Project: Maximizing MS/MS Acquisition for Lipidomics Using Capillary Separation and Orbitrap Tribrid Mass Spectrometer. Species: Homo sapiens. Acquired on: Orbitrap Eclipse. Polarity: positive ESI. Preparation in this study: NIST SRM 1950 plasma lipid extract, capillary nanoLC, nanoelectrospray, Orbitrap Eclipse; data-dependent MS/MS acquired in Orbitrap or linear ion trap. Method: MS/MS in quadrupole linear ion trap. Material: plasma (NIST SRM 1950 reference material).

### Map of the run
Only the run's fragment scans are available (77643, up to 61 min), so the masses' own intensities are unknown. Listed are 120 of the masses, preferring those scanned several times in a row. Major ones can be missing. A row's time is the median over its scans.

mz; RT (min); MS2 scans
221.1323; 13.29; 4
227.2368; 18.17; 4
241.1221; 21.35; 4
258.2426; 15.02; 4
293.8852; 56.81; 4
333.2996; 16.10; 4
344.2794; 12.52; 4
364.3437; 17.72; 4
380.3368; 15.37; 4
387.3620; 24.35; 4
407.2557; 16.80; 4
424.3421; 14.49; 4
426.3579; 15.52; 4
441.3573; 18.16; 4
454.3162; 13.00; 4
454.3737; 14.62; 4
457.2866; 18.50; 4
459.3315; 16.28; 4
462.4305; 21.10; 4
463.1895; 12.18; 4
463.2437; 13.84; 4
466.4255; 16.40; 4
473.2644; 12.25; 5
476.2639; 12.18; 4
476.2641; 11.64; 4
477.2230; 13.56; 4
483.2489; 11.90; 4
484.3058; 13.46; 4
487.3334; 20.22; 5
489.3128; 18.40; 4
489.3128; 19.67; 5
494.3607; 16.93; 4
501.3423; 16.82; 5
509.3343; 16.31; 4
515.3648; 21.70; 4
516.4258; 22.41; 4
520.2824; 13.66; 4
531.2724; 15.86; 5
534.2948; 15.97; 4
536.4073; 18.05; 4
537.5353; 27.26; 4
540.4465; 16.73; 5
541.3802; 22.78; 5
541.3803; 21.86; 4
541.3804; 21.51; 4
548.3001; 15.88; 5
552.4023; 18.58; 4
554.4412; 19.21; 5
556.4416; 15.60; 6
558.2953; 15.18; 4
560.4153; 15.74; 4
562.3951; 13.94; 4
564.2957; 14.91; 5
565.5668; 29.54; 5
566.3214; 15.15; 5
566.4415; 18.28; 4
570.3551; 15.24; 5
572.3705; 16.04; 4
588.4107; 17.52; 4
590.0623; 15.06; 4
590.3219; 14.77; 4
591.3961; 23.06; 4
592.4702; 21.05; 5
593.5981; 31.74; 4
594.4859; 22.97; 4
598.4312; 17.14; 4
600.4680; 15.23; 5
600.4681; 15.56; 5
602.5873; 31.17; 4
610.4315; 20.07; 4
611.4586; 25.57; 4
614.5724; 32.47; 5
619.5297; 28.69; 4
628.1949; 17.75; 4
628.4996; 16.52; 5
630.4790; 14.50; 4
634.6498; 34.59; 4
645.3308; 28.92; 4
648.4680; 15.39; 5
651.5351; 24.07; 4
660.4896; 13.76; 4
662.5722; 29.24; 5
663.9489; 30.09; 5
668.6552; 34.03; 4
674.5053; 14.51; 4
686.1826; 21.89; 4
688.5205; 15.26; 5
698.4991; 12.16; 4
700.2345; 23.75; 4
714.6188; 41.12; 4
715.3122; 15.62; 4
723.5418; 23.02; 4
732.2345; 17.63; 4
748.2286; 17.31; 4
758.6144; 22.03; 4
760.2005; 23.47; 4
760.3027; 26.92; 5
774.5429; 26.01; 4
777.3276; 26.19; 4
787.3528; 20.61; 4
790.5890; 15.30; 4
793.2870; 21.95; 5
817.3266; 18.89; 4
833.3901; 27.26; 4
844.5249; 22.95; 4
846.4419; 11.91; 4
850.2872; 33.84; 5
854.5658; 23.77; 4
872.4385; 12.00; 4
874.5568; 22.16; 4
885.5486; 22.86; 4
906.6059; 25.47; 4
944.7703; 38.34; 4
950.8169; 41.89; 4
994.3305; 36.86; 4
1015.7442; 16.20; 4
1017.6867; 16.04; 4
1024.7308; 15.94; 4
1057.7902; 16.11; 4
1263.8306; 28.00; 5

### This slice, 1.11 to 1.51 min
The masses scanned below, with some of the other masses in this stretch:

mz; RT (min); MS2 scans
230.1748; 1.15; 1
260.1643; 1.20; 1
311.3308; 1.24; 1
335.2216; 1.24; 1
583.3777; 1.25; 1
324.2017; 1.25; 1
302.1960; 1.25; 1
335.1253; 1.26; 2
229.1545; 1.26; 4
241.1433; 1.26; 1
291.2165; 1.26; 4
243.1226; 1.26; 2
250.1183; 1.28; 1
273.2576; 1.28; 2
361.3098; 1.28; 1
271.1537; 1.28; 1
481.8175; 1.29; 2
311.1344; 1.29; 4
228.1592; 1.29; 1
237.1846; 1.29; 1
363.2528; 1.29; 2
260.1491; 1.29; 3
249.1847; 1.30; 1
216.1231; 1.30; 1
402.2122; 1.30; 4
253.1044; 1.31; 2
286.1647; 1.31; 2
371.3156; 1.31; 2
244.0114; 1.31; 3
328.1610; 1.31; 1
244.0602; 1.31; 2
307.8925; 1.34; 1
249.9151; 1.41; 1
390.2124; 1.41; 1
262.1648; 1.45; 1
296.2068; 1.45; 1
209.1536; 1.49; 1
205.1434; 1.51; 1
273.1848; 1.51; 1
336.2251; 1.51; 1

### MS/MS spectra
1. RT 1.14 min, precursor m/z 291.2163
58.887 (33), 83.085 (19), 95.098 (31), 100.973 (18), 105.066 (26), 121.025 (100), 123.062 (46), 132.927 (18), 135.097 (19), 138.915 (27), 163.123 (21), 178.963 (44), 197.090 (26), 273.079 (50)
No formula scored well. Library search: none.

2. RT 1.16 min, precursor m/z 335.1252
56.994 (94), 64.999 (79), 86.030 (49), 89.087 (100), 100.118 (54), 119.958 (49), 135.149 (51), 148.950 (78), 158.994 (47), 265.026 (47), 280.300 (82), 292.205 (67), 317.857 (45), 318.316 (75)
Ion formula probably C19H20NaO4+. Much of the strong signal is not assigned to this ion.

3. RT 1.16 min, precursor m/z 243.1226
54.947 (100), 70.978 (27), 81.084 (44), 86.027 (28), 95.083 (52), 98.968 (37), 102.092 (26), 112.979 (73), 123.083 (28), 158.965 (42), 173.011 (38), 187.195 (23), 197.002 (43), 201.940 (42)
Ion formula probably C12H19O5+. This ion alone may not settle the call. Much of the strong signal is not assigned to this ion.

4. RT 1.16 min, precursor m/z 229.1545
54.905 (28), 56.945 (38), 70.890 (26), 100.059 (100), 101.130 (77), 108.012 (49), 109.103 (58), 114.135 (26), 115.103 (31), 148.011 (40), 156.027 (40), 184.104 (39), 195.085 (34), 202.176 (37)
Ion formula probably C11H21N2O3+. A better scan would help confirm this. Much of the strong signal is not assigned to this ion.

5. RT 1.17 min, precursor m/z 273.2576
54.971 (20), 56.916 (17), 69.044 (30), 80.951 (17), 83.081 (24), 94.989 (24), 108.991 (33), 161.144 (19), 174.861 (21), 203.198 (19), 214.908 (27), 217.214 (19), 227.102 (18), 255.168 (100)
No formula scored well. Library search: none.

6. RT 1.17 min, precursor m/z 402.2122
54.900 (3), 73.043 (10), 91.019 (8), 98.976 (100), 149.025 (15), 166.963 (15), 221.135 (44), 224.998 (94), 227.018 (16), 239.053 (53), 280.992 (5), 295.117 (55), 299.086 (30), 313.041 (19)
Reads as siloxane background ion. A better scan would help confirm this. Confidence 0.93.

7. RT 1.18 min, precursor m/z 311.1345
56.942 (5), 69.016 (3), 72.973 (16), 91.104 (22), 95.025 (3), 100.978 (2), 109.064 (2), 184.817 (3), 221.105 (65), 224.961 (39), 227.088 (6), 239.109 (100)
Reads as siloxane background ion. A better scan would help confirm this. Confidence 0.93.

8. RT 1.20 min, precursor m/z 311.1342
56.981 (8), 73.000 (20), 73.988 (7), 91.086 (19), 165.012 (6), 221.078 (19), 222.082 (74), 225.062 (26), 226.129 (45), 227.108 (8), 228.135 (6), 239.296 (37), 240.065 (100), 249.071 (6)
Reads as siloxane background ion. A better scan would help confirm this. Confidence 0.93.

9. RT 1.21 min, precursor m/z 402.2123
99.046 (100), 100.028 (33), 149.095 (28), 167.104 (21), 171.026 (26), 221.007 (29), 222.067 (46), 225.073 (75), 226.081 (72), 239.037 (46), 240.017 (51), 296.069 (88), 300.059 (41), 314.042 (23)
Reads as siloxane background ion. A better scan would help confirm this. Confidence 0.93.

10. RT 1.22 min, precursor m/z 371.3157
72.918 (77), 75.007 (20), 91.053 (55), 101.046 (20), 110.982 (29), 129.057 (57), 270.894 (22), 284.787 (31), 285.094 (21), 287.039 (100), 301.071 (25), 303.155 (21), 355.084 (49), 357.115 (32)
Ion formula probably C22H43O4+. A better scan would help confirm this. Much of the strong signal is not assigned to this ion.

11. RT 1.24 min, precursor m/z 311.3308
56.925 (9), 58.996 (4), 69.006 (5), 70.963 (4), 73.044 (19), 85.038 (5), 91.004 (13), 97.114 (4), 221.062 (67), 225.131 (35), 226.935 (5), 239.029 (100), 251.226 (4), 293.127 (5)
Reads as siloxane background ion. A better scan would help confirm this. Confidence 0.93.

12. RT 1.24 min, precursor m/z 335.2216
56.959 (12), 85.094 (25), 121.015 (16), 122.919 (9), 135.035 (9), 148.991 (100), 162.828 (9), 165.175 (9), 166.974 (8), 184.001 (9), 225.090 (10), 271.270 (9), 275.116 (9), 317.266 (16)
Ion formula probably C20H31O4+.

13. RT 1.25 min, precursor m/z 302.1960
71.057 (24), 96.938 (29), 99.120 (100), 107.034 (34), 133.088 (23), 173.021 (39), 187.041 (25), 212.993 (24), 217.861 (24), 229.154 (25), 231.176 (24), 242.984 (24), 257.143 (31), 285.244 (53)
Ion formula probably C15H28NO5+. Much of the strong signal is not assigned to this ion.

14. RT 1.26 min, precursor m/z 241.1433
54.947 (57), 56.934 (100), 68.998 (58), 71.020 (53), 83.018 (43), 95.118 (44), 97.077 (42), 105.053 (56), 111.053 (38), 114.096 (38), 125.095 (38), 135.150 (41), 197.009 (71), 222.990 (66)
No formula scored well. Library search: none.

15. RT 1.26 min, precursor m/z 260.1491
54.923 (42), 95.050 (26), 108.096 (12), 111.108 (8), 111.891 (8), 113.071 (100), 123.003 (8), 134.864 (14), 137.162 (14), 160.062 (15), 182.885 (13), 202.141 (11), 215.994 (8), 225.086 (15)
Ion formula probably C12H22NO5+. A better scan would help confirm this. Much of the strong signal is not assigned to this ion.

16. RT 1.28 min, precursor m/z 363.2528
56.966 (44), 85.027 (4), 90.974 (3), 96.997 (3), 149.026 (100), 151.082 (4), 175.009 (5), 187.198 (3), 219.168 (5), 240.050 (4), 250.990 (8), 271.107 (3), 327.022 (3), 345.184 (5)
Ion formula probably C22H35O4+. Much of the strong signal is not assigned to this ion.

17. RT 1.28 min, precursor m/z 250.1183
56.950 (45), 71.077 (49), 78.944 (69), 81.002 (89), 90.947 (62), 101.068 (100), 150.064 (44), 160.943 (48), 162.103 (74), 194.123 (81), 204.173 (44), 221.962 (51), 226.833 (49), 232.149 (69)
No formula scored well. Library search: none.

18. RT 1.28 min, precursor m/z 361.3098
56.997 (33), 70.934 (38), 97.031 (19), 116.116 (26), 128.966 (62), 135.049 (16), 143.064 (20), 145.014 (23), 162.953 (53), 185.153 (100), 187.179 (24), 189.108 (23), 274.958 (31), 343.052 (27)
Ion formula probably C24H41O2+.

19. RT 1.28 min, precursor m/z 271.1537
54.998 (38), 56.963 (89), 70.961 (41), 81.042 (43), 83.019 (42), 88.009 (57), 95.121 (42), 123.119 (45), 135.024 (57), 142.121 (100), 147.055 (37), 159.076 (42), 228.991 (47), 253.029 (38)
Precursor loses C6H8O6 to 95.121. No formula scored well. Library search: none.

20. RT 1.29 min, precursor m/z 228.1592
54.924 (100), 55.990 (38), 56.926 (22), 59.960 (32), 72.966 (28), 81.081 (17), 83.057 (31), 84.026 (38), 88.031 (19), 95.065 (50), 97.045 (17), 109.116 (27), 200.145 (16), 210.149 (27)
Ion formula probably C12H22NO3+.

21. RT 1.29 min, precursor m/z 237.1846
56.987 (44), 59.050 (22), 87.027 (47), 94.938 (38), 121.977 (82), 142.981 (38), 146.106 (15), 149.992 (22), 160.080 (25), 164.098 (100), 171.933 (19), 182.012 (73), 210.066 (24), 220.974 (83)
Ion formula probably C15H25O2+. Much of the strong signal is not assigned to this ion.

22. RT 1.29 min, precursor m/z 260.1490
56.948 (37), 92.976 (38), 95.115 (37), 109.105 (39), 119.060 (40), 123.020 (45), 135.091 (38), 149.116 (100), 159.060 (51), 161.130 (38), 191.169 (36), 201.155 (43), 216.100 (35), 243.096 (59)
No formula scored well. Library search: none.

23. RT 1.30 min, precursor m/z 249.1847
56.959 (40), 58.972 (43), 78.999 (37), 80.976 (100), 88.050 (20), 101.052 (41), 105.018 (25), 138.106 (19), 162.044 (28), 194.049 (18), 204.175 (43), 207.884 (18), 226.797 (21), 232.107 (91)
No formula scored well. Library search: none.

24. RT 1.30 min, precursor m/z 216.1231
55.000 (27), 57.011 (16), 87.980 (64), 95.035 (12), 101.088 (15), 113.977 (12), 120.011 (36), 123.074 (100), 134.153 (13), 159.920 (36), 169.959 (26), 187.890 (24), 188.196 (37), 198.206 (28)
Ion formula probably C10H18NO4+. Much of the strong signal is not assigned to this ion.

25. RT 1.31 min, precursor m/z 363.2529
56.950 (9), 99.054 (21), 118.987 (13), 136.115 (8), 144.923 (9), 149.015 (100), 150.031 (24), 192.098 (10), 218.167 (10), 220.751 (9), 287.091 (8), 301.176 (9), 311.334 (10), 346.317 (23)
Ion formula probably C22H35O4+. Much of the strong signal is not assigned to this ion.

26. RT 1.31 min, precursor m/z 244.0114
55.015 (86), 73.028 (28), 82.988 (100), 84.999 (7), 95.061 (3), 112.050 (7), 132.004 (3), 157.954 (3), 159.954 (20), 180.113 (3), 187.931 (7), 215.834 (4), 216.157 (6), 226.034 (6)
No formula scored well. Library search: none.

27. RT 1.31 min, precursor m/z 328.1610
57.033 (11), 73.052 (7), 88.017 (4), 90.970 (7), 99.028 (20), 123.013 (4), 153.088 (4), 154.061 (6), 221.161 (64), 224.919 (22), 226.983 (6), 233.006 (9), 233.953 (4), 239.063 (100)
No formula scored well. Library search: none.

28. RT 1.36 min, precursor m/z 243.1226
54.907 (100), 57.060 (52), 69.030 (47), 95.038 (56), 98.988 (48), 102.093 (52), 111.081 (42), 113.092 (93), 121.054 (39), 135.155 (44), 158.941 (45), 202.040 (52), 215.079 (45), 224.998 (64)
Ion formula probably C12H19O5+. This ion alone may not settle the call. Much of the strong signal is not assigned to this ion.

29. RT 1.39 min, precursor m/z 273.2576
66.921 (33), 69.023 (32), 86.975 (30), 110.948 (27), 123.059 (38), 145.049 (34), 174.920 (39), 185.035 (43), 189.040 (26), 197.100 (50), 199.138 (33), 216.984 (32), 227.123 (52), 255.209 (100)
No formula scored well. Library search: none.

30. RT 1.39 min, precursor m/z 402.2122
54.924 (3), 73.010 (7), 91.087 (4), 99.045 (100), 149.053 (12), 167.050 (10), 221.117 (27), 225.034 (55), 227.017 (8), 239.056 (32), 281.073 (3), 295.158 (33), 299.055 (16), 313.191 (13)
Reads as siloxane background ion. A better scan would help confirm this. Confidence 0.93.

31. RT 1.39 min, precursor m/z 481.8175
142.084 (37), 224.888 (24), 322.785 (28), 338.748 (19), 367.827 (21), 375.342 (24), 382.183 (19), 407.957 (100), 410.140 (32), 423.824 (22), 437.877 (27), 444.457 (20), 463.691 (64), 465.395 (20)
Reads as inorganic or metal-containing ion. Confidence 0.65.

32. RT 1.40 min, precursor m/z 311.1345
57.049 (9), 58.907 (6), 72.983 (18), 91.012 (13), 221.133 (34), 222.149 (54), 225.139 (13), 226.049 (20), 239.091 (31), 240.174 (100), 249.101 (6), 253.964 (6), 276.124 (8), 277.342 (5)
Reads as siloxane background ion. A better scan would help confirm this. Confidence 0.93.

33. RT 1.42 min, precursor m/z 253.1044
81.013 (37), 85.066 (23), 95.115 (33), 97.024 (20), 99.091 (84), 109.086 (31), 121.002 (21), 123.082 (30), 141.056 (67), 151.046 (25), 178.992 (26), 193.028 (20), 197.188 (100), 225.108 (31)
Precursor loses CO to 225.108. No formula scored well. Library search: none.

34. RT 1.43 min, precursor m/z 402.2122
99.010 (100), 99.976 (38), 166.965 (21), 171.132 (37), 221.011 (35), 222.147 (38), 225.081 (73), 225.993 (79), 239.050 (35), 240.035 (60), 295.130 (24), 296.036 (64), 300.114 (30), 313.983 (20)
Reads as siloxane background ion. A better scan would help confirm this. Confidence 0.93.

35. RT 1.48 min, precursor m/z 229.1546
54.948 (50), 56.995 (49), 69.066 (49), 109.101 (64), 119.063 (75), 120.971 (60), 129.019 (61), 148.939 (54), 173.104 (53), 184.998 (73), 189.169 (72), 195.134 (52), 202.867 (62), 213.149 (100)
Ion formula probably C11H21N2O3+. A better scan would help confirm this. Much of the strong signal is not assigned to this ion.

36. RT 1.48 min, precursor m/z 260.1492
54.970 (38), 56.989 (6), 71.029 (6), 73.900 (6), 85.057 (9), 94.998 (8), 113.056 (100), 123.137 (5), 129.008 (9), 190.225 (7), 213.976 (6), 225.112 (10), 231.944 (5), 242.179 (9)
Ion formula probably C12H22NO5+. Much of the strong signal is not assigned to this ion.

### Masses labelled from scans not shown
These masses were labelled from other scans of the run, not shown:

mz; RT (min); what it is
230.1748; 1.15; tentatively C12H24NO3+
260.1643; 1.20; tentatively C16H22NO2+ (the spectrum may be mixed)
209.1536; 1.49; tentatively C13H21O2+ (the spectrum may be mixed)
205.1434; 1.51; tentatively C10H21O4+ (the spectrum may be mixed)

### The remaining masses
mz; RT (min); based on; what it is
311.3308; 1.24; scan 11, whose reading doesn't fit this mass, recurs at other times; unknown (perhaps background, or a peak's tail)
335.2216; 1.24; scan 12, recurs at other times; tentatively C20H31O4+ (perhaps background, or a peak's tail)
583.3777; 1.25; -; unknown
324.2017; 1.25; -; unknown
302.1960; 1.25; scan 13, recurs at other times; tentatively C15H28NO5+ (the spectrum may be mixed) (perhaps background, or a peak's tail)
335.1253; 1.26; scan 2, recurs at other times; tentatively C19H20NaO4+ (the spectrum may be mixed) (perhaps background, or a peak's tail)
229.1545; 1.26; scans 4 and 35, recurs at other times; tentatively C11H21N2O3+ (the spectrum may be mixed) (perhaps background, or a peak's tail)
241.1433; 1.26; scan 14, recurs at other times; unknown (perhaps background, or a peak's tail)
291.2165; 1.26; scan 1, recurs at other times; unknown (perhaps background, or a peak's tail)
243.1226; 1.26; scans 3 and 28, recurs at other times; tentatively C12H19O5+ (the spectrum may be mixed) (perhaps background, or a peak's tail)
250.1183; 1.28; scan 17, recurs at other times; unknown (perhaps background, or a peak's tail)
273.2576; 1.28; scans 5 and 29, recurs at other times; unknown (perhaps background, or a peak's tail)
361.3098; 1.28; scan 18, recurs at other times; tentatively C24H41O2+ (perhaps background, or a peak's tail)
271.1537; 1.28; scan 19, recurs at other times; unknown (perhaps background, or a peak's tail)
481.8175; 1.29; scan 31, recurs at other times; probably an inorganic or metal-containing ion (perhaps background, or a peak's tail)
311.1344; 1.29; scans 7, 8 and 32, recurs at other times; probably a siloxane background ion (perhaps background, or a peak's tail)
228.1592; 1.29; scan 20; tentatively C12H22NO3+
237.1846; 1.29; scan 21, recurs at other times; tentatively C15H25O2+ (the spectrum may be mixed) (perhaps background, or a peak's tail)
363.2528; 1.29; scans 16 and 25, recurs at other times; tentatively C22H35O4+ (the spectrum may be mixed) (perhaps background, or a peak's tail)
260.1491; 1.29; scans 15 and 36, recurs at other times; tentatively C12H22NO5+ (the spectrum may be mixed) (perhaps background, or a peak's tail)
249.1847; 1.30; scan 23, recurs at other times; unknown (perhaps background, or a peak's tail)
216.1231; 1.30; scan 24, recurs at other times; tentatively C10H18NO4+ (the spectrum may be mixed) (perhaps background, or a peak's tail)
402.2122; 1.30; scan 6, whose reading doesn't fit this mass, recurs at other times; unknown (perhaps background, or a peak's tail)
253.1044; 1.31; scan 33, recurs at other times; unknown (perhaps background, or a peak's tail)
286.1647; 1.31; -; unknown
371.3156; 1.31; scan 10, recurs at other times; tentatively C22H43O4+ (the spectrum may be mixed) (perhaps background, or a peak's tail)
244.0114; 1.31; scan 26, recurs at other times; unknown (perhaps background, or a peak's tail)
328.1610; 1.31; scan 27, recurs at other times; unknown (perhaps background, or a peak's tail)
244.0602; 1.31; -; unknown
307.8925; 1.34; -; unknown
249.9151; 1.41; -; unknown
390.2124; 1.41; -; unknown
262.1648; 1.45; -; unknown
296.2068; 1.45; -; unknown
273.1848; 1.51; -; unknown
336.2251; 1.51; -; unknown